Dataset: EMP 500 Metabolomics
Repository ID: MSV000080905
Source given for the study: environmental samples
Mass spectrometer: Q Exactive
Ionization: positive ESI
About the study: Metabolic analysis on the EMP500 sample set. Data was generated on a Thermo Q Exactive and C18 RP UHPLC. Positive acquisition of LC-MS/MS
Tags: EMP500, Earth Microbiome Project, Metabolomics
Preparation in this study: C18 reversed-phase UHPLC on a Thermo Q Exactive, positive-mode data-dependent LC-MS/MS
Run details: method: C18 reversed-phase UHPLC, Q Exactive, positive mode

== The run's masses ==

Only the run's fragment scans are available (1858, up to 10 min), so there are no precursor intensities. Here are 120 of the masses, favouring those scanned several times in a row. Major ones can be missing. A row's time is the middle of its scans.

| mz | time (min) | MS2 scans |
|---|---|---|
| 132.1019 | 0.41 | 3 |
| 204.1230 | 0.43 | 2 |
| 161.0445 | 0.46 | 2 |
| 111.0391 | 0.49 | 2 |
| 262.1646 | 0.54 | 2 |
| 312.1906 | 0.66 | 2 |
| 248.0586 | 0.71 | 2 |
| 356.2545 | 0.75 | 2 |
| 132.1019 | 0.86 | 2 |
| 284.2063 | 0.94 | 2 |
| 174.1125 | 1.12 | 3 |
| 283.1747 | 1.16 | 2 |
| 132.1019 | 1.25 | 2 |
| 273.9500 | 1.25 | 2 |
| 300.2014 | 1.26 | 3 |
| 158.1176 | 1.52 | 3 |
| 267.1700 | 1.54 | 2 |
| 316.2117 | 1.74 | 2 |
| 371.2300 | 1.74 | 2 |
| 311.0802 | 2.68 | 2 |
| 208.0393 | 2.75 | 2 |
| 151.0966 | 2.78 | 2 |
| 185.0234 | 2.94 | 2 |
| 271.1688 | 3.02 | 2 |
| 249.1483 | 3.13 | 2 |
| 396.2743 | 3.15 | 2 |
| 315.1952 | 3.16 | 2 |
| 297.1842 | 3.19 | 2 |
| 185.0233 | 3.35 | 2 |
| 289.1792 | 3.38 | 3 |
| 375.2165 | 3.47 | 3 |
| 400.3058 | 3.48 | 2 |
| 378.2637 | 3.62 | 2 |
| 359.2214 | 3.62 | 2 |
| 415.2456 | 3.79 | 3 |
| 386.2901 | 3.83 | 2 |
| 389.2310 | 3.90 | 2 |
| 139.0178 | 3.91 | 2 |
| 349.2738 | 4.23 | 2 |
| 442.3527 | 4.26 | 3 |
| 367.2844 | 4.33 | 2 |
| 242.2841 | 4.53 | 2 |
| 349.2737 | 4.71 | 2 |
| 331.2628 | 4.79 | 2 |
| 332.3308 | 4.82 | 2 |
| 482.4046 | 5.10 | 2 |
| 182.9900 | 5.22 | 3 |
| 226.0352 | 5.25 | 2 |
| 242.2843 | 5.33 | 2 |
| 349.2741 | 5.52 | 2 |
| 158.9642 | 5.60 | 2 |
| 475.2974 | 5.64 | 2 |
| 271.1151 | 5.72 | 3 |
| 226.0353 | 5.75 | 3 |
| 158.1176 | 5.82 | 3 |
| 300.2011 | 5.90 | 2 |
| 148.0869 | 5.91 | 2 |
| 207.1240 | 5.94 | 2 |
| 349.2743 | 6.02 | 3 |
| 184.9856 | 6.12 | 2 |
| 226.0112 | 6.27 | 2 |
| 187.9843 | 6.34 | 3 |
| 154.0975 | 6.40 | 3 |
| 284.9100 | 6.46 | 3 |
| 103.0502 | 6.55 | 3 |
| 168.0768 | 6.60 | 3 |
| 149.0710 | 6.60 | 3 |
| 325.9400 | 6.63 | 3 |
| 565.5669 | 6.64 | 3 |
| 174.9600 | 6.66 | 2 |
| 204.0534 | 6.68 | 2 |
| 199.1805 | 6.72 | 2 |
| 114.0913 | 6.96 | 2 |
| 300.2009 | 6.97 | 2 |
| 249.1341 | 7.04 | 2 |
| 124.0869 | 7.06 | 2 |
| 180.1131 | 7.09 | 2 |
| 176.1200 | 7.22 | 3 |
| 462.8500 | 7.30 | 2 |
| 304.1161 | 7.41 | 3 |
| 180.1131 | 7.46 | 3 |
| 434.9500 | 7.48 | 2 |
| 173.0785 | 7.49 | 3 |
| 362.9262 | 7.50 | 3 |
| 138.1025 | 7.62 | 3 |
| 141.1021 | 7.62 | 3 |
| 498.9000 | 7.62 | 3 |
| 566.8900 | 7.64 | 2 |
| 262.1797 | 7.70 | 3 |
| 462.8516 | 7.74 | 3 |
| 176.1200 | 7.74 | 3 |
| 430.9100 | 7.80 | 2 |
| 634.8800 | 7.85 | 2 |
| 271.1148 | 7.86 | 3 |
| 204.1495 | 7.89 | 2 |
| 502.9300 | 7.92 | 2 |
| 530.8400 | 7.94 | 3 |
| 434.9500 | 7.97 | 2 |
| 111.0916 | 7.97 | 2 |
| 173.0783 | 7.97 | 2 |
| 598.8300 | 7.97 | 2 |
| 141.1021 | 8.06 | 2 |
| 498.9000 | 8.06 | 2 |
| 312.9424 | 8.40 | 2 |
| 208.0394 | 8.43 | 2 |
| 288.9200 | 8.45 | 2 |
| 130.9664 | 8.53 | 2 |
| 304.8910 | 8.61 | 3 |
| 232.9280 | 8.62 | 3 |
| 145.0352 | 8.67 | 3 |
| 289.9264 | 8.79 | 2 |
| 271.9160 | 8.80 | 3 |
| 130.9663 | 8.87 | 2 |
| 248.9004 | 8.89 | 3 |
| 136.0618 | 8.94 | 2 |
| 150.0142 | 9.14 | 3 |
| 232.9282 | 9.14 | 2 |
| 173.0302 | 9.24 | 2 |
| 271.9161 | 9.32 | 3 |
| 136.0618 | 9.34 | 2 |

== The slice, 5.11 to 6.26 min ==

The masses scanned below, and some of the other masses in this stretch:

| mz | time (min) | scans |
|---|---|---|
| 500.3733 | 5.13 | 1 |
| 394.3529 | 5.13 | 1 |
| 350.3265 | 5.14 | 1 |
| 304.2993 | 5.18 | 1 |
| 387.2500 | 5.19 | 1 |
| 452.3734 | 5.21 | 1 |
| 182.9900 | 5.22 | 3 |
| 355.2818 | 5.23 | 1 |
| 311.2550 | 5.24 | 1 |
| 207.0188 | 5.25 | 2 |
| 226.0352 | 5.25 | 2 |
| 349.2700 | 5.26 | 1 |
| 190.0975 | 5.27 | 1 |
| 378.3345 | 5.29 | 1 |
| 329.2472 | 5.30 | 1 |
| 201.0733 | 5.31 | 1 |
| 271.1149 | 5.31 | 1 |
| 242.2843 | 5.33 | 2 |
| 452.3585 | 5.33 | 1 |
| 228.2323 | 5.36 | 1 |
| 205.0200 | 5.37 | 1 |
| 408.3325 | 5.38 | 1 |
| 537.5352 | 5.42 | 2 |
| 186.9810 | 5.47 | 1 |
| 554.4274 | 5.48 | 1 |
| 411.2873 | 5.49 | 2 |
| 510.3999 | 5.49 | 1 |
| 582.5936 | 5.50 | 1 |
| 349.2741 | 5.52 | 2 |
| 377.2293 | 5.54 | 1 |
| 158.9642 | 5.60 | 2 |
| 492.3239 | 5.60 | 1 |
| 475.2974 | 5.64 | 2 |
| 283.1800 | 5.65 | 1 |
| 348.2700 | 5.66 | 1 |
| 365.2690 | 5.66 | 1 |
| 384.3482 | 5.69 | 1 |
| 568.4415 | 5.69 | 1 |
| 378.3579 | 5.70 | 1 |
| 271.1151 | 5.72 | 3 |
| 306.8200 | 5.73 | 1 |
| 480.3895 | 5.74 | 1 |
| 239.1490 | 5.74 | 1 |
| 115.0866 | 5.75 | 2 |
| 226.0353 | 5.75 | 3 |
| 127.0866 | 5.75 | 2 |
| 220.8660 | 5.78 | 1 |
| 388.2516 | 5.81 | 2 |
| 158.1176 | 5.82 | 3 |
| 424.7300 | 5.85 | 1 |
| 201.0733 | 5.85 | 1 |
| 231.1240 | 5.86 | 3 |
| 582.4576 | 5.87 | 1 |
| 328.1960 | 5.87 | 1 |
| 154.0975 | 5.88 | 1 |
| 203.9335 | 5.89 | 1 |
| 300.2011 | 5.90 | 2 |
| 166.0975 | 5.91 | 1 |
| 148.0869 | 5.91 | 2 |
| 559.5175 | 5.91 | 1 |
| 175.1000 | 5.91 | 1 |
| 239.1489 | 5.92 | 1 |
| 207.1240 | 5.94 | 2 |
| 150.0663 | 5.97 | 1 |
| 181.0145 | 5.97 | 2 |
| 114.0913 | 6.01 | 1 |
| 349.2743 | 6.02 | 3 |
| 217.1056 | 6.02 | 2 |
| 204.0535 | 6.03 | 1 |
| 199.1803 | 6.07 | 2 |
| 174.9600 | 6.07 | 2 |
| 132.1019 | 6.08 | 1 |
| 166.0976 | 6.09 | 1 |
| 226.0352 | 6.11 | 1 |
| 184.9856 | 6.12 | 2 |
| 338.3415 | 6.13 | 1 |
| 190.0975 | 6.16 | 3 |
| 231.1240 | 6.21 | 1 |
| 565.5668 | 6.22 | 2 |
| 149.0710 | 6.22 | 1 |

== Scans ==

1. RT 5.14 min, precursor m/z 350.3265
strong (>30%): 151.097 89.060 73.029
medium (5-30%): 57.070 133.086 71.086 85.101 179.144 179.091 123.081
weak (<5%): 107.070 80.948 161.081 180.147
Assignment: [M+NH4]+ of C19H40O4; a weak lead is 2-[2-(2-tridecoxyethoxy)ethoxy]ethanol, CCCCCCCCCCCCCOCCOCCOCCO or something close to it. (p = 0.63).
Annotated peaks: 57.070 C4H9+ | 71.086 C5H11+ | 73.029 C3H5O2+ | 85.101 C6H13+ | 107.070 C4H11O3+ | 123.081 C8H11O+ | 151.097 C6H15O4+ | 179.144 C12H19O+

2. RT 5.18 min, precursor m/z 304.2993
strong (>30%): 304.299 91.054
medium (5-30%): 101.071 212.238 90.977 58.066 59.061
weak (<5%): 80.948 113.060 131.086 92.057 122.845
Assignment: [M]+ of C21H38N; probably Benzododecinium, CCCCCCCCCCCC[N+](C)(C)Cc1ccccc1 or a near isomer. (p = 0.73).
Annotated peaks: 58.066 C3H8N+ | 91.054 C7H7+ | 131.086 C10H11+ | 212.238 C14H30N+ | 304.299 C21H38N+ precursor

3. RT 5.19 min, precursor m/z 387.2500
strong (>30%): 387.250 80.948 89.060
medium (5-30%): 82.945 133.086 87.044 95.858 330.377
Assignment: Ion formula probably C22H36NaO4+. This scan alone may not settle the call.

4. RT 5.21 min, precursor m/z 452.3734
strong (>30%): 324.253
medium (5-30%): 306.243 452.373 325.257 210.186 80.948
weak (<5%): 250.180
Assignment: Ion formula C27H50NO4+; adduct and structure open. (p = 0.94).
Annotated peaks: 210.186 C13H24NO+ | 250.180 C15H24NO2+ | 306.243 C19H32NO2+ | 324.253 C19H34NO3+ | 452.373 C27H50NO4+ precursor

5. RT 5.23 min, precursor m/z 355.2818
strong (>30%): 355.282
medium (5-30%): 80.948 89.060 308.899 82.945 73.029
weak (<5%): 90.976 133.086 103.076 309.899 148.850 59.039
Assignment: Appears at about the same time as scan 1, and together they fit one molecule, C19H40O4, as [M+NH4]+ there and [M+Na]+ here. That would make the ion C19H40NaO4+.

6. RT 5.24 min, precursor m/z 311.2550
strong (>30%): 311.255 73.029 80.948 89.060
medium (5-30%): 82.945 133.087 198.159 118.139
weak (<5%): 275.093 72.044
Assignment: Ion formula probably C17H36NaO3+. This ion alone may not settle the call.

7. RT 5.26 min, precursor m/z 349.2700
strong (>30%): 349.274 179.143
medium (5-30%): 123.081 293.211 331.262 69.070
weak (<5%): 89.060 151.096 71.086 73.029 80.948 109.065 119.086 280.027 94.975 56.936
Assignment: By mass alone: 123.081 C8H11O+, 89.060 C4H9O2+, 73.029 C3H5O2+, 71.086 C5H11+, 69.070 C5H9+. Candidate ion formulas, none certain: C17H37N2O5+ 0.21; C20H38NaO3+ 0.09. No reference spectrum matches.

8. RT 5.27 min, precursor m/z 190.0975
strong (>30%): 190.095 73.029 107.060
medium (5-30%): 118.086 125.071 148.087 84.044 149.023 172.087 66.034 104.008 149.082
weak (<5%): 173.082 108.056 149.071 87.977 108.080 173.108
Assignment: Losses from the precursor: H2O to 172.087, C2H2O to 148.087. By mass alone: 172.087 C10H10N3+, 107.060 C6H7N2+, 84.044 C4H6NO+, 66.034 C4H4N+. Possible markers: 84.044 (glutamate or glutamine fragment). Formula: undetermined. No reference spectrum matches.

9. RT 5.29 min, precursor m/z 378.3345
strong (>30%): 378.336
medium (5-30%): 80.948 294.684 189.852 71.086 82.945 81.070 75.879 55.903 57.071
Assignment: Ion formula probably C22H45NNaO2+. This ion alone may not settle the call.

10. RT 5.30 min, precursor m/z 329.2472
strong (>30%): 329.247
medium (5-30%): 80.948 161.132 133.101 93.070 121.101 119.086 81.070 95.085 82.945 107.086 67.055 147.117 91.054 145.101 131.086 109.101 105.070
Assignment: Ion formula C22H33O2+; adduct and structure open. (p = 1.00).
Annotated peaks: 67.055 C5H7+ | 81.070 C6H9+ | 91.054 C7H7+ | 93.070 C7H9+ | 95.085 C7H11+ | 105.070 C8H9+ | 107.086 C8H11+ | 109.101 C8H13+ | 119.086 C9H11+ | 121.101 C9H13+ | 131.086 C10H11+ | 133.101 C10H13+ | 145.101 C11H13+ | 147.117 C11H15+ | 161.132 C12H17+ | 329.247 C22H33O2+ precursor

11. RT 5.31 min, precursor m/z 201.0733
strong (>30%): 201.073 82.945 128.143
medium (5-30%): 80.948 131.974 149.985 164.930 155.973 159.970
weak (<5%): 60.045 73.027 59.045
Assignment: Reads as inorganic or metal-containing ion. (p = 0.80)

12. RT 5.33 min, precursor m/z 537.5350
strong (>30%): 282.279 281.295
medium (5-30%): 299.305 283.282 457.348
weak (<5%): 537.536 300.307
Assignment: [M+H]+ of C34H68N2O2; a weak lead is N-[2-(hexadecanoylamino)ethyl]hexadecanamide, CCCCCCCCCCCCCCCC(=O)NCCNC(=O)CCCCCCCCCCCCCCC or something close to it. (p = 0.68). Class: Fatty Acyls.
Annotated peaks: 281.295 C18H37N2+ | 282.279 C18H36NO+ | 299.305 C18H39N2O+ | 537.536 C34H69N2O2+ precursor

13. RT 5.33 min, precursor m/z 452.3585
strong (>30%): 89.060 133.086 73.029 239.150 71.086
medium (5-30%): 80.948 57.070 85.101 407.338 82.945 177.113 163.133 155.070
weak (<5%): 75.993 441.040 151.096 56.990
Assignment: Ion C23H50NO7+, likely [M+NH4]+ of C23H46O7; structure open. (p = 0.87). Class: Carboxylic acids and derivatives.
Annotated peaks: 57.070 C4H9+ | 71.086 C5H11+ | 73.029 C3H5O2+ | 85.101 C6H13+ | 89.060 C4H9O2+ | 133.086 C6H13O3+ | 155.070 C8H11O3+ | 163.133 C8H19O3+ | 177.113 C8H17O4+ | 239.150 C10H23O6+ | 407.338 C22H47O6+
Structure candidates for C23H46O7 [M+NH4]+, most likely first: CCCCCCCCCCCCOCCOCCOCCOCCOCCOC=O (in silico), p=0.09 | C=CCCCCCCCCCOCCOCCOCCOCCOCCOCCO, p=0.07 | not listed, p=0.84

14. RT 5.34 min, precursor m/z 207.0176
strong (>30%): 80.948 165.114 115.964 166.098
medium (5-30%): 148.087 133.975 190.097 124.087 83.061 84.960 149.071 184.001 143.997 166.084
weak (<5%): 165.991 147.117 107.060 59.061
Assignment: By mass alone: 83.061 C4H7N2+. Formula: undetermined. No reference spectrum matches.

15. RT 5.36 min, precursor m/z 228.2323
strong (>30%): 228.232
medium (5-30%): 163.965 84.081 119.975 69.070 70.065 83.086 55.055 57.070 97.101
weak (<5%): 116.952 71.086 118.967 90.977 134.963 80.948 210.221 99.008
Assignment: Ion C14H30NO+, likely [M+H]+ of C14H29NO; structure open. (p = 0.88).
Annotated peaks: 55.055 C4H7+ | 57.070 C4H9+ | 69.070 C5H9+ | 70.065 C4H8N+ | 71.086 C5H11+ | 83.086 C6H11+ | 84.081 C5H10N+ | 97.101 C7H13+ | 210.221 C14H28N+ | 228.232 C14H30NO+ precursor

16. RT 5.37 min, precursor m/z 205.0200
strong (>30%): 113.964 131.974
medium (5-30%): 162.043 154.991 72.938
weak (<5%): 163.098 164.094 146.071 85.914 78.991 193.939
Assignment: Reads as inorganic or metal-containing ion. (p = 0.80)

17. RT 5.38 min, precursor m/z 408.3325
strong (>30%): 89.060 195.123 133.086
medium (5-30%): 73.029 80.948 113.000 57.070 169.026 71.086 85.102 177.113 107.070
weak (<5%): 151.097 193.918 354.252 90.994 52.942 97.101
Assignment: [M+NH4]+ of C21H42O6; a weak lead is 2-[2-[2-(2-dodecoxyethoxy)ethoxy]ethoxy]ethyl formate, CCCCCCCCCCCCOCCOCCOCCOCCOC=O or something close to it. (p = 0.69).
Annotated peaks: 57.070 C4H9+ | 71.086 C5H11+ | 73.029 C3H5O2+ | 85.102 C6H13+ | 107.070 C4H11O3+ | 151.097 C6H15O4+ | 195.123 C8H19O5+

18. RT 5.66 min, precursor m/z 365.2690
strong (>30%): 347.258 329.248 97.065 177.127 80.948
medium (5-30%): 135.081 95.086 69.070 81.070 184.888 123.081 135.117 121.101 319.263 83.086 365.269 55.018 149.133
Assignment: Ion formula C22H37O4+; adduct and structure open. (p = 0.99).
Annotated peaks: 55.018 C3H3O+ | 69.070 C5H9+ | 81.070 C6H9+ | 83.086 C6H11+ | 95.086 C7H11+ | 97.065 C6H9O+ | 121.101 C9H13+ | 123.081 C8H11O+ | 135.081 C9H11O+ | 135.117 C10H15+ | 149.133 C11H17+ | 177.127 C12H17O+ | 319.263 C21H35O2+ | 329.248 C22H33O2+ | 347.258 C22H35O3+ | 365.269 C22H37O4+ precursor

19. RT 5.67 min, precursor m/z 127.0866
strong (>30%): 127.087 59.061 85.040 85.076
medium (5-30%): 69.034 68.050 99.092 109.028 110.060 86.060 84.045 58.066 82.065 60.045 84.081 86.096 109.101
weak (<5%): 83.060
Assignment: Ion formula C6H11N2O+; adduct and structure open. (p = 1.00).
Annotated peaks: 58.066 C3H8N+ | 59.061 C2H7N2+ | 60.045 C2H6NO+ | 68.050 C4H6N+ | 69.034 C4H5O+ | 82.065 C5H8N+ | 83.060 C4H7N2+ | 84.045 C4H6NO+ | 84.081 C5H10N+ | 85.040 C3H5N2O+ | 85.076 C4H9N2+ | 86.060 C4H8NO+ | 99.092 C5H11N2+ | 110.060 C6H8NO+ | 127.087 C6H11N2O+ precursor

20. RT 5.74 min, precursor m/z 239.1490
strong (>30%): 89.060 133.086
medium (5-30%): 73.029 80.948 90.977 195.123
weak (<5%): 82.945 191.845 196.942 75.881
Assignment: pentaethylene glycol, OCCOCCOCCOCCOCCO; C10H22O6, [M+H]+. No standard was run. (p = 0.91). Class: Organooxygen compounds.
Annotated peaks: 73.029 C3H5O2+ | 89.060 C4H9O2+ from *CCOCCO | 133.086 C6H13O3+ from *CCOCCOCCO | 195.123 C8H19O5+
Structure candidates for C10H22O6 [M+H]+, most likely first: pentaethylene glycol, OCCOCCOCCOCCOCCO, p=0.91 | not listed, p=0.09

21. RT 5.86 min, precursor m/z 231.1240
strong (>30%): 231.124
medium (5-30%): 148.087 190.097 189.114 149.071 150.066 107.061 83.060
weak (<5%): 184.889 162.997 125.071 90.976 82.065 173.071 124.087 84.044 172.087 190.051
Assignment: Ion formula C12H15N4O+; adduct and structure open. (p = 1.00).
Annotated peaks: 82.065 C5H8N+ | 83.060 C4H7N2+ | 84.044 C4H6NO+ | 107.061 C6H7N2+ | 124.087 C6H10N3+ | 125.071 C6H9N2O+ | 148.087 C8H10N3+ | 149.071 C8H9N2O+ | 150.066 C7H8N3O+ | 172.087 C10H10N3+ | 173.071 C10H9N2O+ | 189.114 C10H13N4+ | 190.097 C10H12N3O+ | 231.124 C12H15N4O+ precursor

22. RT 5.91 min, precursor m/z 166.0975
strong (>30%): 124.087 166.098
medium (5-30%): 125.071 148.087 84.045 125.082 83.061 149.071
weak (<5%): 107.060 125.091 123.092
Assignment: Ion C8H12N3O+, likely [M+H]+ of C8H11N3O; structure open. (p = 0.88).
Annotated peaks: 83.061 C4H7N2+ | 84.045 C4H6NO+ | 107.060 C6H7N2+ | 124.087 C6H10N3+ | 125.071 C6H9N2O+ | 148.087 C8H10N3+ | 149.071 C8H9N2O+ | 166.098 C8H12N3O+ precursor
Structure candidates for C8H11N3O [M+H]+, most likely first: N-(2,5-dimethylpyrimidin-4-yl)acetamide, CC(=O)Nc1nc(C)ncc1C (in silico), p=0.09 | CC(=O)Nc1cnc(C)nc1C (in silico), p=0.04 | CC(=O)Nc1nc(C)cnc1C (in silico), p=0.04 | not listed, p=0.83

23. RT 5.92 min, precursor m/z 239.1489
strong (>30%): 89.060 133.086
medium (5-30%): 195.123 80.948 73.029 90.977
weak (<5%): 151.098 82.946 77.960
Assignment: pentaethylene glycol, OCCOCCOCCOCCOCCO; C10H22O6, [M+H]+. No standard was run. (p = 0.91).
Annotated peaks: 73.029 C3H5O2+ | 89.060 C4H9O2+ from *CCOCCO | 133.086 C6H13O3+ from *CCOCCOCCO | 195.123 C8H19O5+
Structure candidates for C10H22O6 [M+H]+, most likely first: pentaethylene glycol, OCCOCCOCCOCCOCCO, p=0.91 | not listed, p=0.09

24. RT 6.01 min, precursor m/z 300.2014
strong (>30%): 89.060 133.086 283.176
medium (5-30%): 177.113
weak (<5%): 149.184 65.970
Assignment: Hexaethylene glycol, OCCOCCOCCOCCOCCOCCO; C12H26O7, [M+NH4]+. No standard was run. (p = 0.94). Class: Organooxygen compounds.
Annotated peaks: 89.060 C4H9O2+ from *CCOCCO | 133.086 C6H13O3+ from *CCOCCOCCO | 283.176 C12H27O7+
Structure candidates for C12H26O7 [M+NH4]+, most likely first: Hexaethylene glycol, OCCOCCOCCOCCOCCOCCO, p=0.94 | not listed, p=0.06

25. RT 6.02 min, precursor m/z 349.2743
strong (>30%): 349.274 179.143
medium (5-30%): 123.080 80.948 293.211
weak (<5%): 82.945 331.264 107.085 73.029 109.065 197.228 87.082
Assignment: Ion formula probably C22H37O3+. (p = 0.68).
Annotated peaks: 73.029 C3H5O2+ | 107.085 C8H11+ | 109.065 C7H9O+ | 123.080 C8H11O+ | 179.143 C12H19O+ | 197.228 C14H29+ | 293.211 C18H29O3+ | 331.264 C22H35O2+ | 349.274 C22H37O3+ precursor

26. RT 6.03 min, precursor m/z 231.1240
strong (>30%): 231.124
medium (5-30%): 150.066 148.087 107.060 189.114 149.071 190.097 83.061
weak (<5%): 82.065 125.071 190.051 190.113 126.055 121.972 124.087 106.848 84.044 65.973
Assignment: Ion formula C12H15N4O+; adduct and structure open. (p = 1.00).
Annotated peaks: 82.065 C5H8N+ | 83.061 C4H7N2+ | 107.060 C6H7N2+ | 124.087 C6H10N3+ | 125.071 C6H9N2O+ | 148.087 C8H10N3+ | 149.071 C8H9N2O+ | 150.066 C7H8N3O+ | 189.114 C10H13N4+ | 190.097 C10H12N3O+ | 231.124 C12H15N4O+ precursor

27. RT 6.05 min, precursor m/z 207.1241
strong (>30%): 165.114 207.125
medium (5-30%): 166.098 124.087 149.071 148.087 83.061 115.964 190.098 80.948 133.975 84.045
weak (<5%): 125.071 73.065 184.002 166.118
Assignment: Ion formula C10H15N4O+; adduct and structure open. (p = 1.00).
Annotated peaks: 73.065 C4H9O+ | 83.061 C4H7N2+ | 84.045 C4H6NO+ | 124.087 C6H10N3+ | 125.071 C6H9N2O+ | 148.087 C8H10N3+ | 149.071 C8H9N2O+ | 165.114 C8H13N4+ | 166.098 C8H12N3O+ | 190.098 C10H12N3O+ | 207.125 C10H15N4O+ precursor

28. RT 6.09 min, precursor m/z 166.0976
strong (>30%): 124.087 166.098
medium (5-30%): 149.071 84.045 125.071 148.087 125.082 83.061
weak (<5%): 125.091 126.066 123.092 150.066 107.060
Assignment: Ion formula C8H12N3O+; adduct and structure open. (p = 1.00).
Annotated peaks: 83.061 C4H7N2+ | 84.045 C4H6NO+ | 124.087 C6H10N3+ | 125.071 C6H9N2O+ | 148.087 C8H10N3+ | 149.071 C8H9N2O+ | 166.098 C8H12N3O+ precursor

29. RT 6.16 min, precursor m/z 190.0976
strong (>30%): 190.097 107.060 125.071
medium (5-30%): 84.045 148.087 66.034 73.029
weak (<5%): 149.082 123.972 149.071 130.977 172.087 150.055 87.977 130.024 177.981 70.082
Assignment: Ion formula C10H12N3O+; adduct and structure open. (p = 1.00).
Annotated peaks: 66.034 C4H4N+ | 84.045 C4H6NO+ | 107.060 C6H7N2+ | 125.071 C6H9N2O+ | 148.087 C8H10N3+ | 149.071 C8H9N2O+ | 172.087 C10H10N3+ | 190.097 C10H12N3O+ precursor

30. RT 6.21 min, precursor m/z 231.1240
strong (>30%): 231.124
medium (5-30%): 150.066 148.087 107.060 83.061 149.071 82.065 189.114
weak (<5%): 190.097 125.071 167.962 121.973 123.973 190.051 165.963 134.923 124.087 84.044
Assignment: Ion C12H15N4O+, likely [M+H]+ of C12H14N4O; structure open. (p = 0.95).
Annotated peaks: 82.065 C5H8N+ | 83.061 C4H7N2+ | 84.044 C4H6NO+ | 107.060 C6H7N2+ | 124.087 C6H10N3+ | 125.071 C6H9N2O+ | 148.087 C8H10N3+ | 149.071 C8H9N2O+ | 150.066 C7H8N3O+ | 189.114 C10H13N4+ | 190.097 C10H12N3O+ | 231.124 C12H15N4O+ precursor
Structure candidates for C12H14N4O [M+H]+, most likely first: Cc1cc(-n2c(C)nc(C)cc2=O)nc(C)n1 (in silico), p=0.06 | Cc1cc(N2N=C(C3CC3)CC2=O)nc(C)n1, p=0.04 | not listed, p=0.90

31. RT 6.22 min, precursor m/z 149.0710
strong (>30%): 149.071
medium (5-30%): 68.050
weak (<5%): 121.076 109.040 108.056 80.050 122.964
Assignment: Ion formula C8H9N2O+; adduct and structure open. (p = 1.00).
Annotated peaks: 68.050 C4H6N+ | 80.050 C5H6N+ | 109.040 C5H5N2O+ | 121.076 C7H9N2+ | 149.071 C8H9N2O+ precursor

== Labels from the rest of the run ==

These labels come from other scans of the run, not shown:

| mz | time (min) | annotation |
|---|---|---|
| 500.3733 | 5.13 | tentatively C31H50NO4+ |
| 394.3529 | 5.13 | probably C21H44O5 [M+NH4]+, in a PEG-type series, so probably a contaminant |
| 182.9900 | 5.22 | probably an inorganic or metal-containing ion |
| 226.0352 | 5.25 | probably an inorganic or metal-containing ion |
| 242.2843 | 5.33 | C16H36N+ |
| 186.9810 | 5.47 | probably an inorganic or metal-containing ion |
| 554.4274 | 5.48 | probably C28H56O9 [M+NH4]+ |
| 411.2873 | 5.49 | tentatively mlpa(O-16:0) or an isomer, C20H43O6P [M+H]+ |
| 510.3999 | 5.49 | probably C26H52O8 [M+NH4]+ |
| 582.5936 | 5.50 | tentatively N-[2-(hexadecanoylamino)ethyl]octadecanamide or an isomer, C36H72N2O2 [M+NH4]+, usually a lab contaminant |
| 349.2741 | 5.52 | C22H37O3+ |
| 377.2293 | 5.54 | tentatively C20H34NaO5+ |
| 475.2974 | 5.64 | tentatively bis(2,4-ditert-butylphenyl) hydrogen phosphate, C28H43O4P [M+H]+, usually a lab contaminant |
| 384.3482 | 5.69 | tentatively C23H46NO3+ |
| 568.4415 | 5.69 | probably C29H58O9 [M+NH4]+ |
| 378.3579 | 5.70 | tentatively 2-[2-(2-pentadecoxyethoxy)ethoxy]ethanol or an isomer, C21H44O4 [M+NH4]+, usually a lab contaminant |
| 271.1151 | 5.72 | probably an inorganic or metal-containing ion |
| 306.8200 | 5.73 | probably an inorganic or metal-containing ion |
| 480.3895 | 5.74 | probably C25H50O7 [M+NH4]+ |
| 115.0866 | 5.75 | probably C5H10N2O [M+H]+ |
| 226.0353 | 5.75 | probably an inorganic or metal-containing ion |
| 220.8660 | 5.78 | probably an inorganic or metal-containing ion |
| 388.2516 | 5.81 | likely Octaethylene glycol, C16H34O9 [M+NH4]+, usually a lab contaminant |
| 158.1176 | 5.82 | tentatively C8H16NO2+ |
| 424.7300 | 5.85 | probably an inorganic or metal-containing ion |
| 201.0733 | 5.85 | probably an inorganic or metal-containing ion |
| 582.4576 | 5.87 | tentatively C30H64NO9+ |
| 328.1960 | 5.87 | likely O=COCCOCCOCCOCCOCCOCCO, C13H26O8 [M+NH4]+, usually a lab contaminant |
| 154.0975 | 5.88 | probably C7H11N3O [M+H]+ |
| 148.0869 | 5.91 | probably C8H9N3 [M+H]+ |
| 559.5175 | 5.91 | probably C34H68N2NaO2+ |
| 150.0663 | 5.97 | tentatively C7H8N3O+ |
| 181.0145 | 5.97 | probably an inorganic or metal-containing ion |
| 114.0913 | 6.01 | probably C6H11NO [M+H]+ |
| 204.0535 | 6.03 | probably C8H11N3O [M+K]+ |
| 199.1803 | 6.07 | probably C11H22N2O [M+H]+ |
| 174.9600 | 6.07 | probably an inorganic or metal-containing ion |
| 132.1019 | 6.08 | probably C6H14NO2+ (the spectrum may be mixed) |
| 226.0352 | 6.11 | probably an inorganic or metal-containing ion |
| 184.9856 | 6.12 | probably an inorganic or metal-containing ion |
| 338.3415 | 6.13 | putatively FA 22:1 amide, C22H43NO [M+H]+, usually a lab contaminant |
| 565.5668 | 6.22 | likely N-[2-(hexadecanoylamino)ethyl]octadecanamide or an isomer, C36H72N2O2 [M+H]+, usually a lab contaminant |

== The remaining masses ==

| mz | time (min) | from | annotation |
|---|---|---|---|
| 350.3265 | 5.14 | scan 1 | tentatively 2-[2-(2-tridecoxyethoxy)ethoxy]ethanol or an isomer, C19H40O4 [M+NH4]+, usually a lab contaminant |
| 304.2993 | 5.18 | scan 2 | likely Benzododecinium or an isomer, C21H38N [M]+, usually a lab contaminant |
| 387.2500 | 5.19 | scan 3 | tentatively C22H36NaO4+ |
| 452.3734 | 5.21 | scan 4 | C27H50NO4+ |
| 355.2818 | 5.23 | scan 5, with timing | probably [M+Na]+ of the molecule that gives 350.3265 (tentatively 2-[2-(2-tridecoxyethoxy)ethoxy]ethanol or an isomer), usually a lab contaminant |
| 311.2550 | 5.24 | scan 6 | tentatively C17H36NaO3+ |
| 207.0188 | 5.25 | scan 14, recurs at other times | not assigned (perhaps background, or a peak's tail) |
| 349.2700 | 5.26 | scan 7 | not assigned |
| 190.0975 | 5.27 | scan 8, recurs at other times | not assigned (perhaps background, or a peak's tail) |
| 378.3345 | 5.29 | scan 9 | tentatively C22H45NNaO2+ |
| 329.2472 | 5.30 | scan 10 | C22H33O2+ |
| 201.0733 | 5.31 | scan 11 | probably an inorganic or metal-containing ion |
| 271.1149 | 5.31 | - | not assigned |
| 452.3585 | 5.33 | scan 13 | probably C23H46O7 [M+NH4]+ |
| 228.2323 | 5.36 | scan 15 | probably C14H29NO [M+H]+ |
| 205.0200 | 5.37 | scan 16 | probably an inorganic or metal-containing ion |
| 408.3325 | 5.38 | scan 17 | tentatively 2-[2-[2-(2-dodecoxyethoxy)ethoxy]ethoxy]ethyl formate or an isomer, C21H42O6 [M+NH4]+, usually a lab contaminant |
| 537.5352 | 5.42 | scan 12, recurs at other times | tentatively N-[2-(hexadecanoylamino)ethyl]hexadecanamide or an isomer, C34H68N2O2 [M+H]+, usually a lab contaminant (perhaps background, or a peak's tail) |
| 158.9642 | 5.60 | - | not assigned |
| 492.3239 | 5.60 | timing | probably [M+NH4]+ of the molecule that gives 475.2974 (C28H43O4P), usually a lab contaminant |
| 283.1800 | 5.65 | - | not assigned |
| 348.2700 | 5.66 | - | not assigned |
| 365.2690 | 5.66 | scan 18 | C22H37O4+ |
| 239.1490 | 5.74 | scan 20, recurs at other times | pentaethylene glycol, C10H22O6 [M+H]+, usually a lab contaminant (perhaps background, or a peak's tail) |
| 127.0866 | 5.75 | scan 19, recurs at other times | C6H11N2O+ (perhaps background, or a peak's tail) |
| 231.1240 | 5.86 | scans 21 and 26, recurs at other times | C12H15N4O+ (perhaps background, or a peak's tail) |
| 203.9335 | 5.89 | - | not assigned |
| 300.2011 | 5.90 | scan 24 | Hexaethylene glycol, C12H26O7 [M+NH4]+, usually a lab contaminant |
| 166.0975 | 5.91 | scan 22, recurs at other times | probably C8H11N3O [M+H]+ (perhaps background, or a peak's tail) |
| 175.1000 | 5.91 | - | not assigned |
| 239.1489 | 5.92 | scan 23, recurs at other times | pentaethylene glycol, C10H22O6 [M+H]+, usually a lab contaminant (perhaps background, or a peak's tail) |
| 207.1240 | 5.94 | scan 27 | C10H15N4O+ |
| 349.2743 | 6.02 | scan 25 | tentatively C22H37O3+ |
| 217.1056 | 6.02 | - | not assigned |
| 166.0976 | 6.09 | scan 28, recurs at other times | C8H12N3O+ (perhaps background, or a peak's tail) |
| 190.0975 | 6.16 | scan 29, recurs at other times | C10H12N3O+ (perhaps background, or a peak's tail) |
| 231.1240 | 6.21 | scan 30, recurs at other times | probably C12H14N4O [M+H]+ (perhaps background, or a peak's tail) |
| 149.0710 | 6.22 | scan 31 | C8H9N2O+ |

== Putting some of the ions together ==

- At 5.14 min, 2 masses probably come from one molecule, tentatively 2-[2-(2-tridecoxyethoxy)ethoxy]ethanol or an isomer (C19H40O4), usually a lab contaminant: 350.3265 [M+NH4]+ and 355.2818 [M+Na]+.
- At 5.64 min, 2 masses probably come from one molecule, tentatively bis(2,4-ditert-butylphenyl) hydrogen phosphate (C28H43O4P), usually a lab contaminant: 475.2974 [M+H]+ and 492.3239 [M+NH4]+.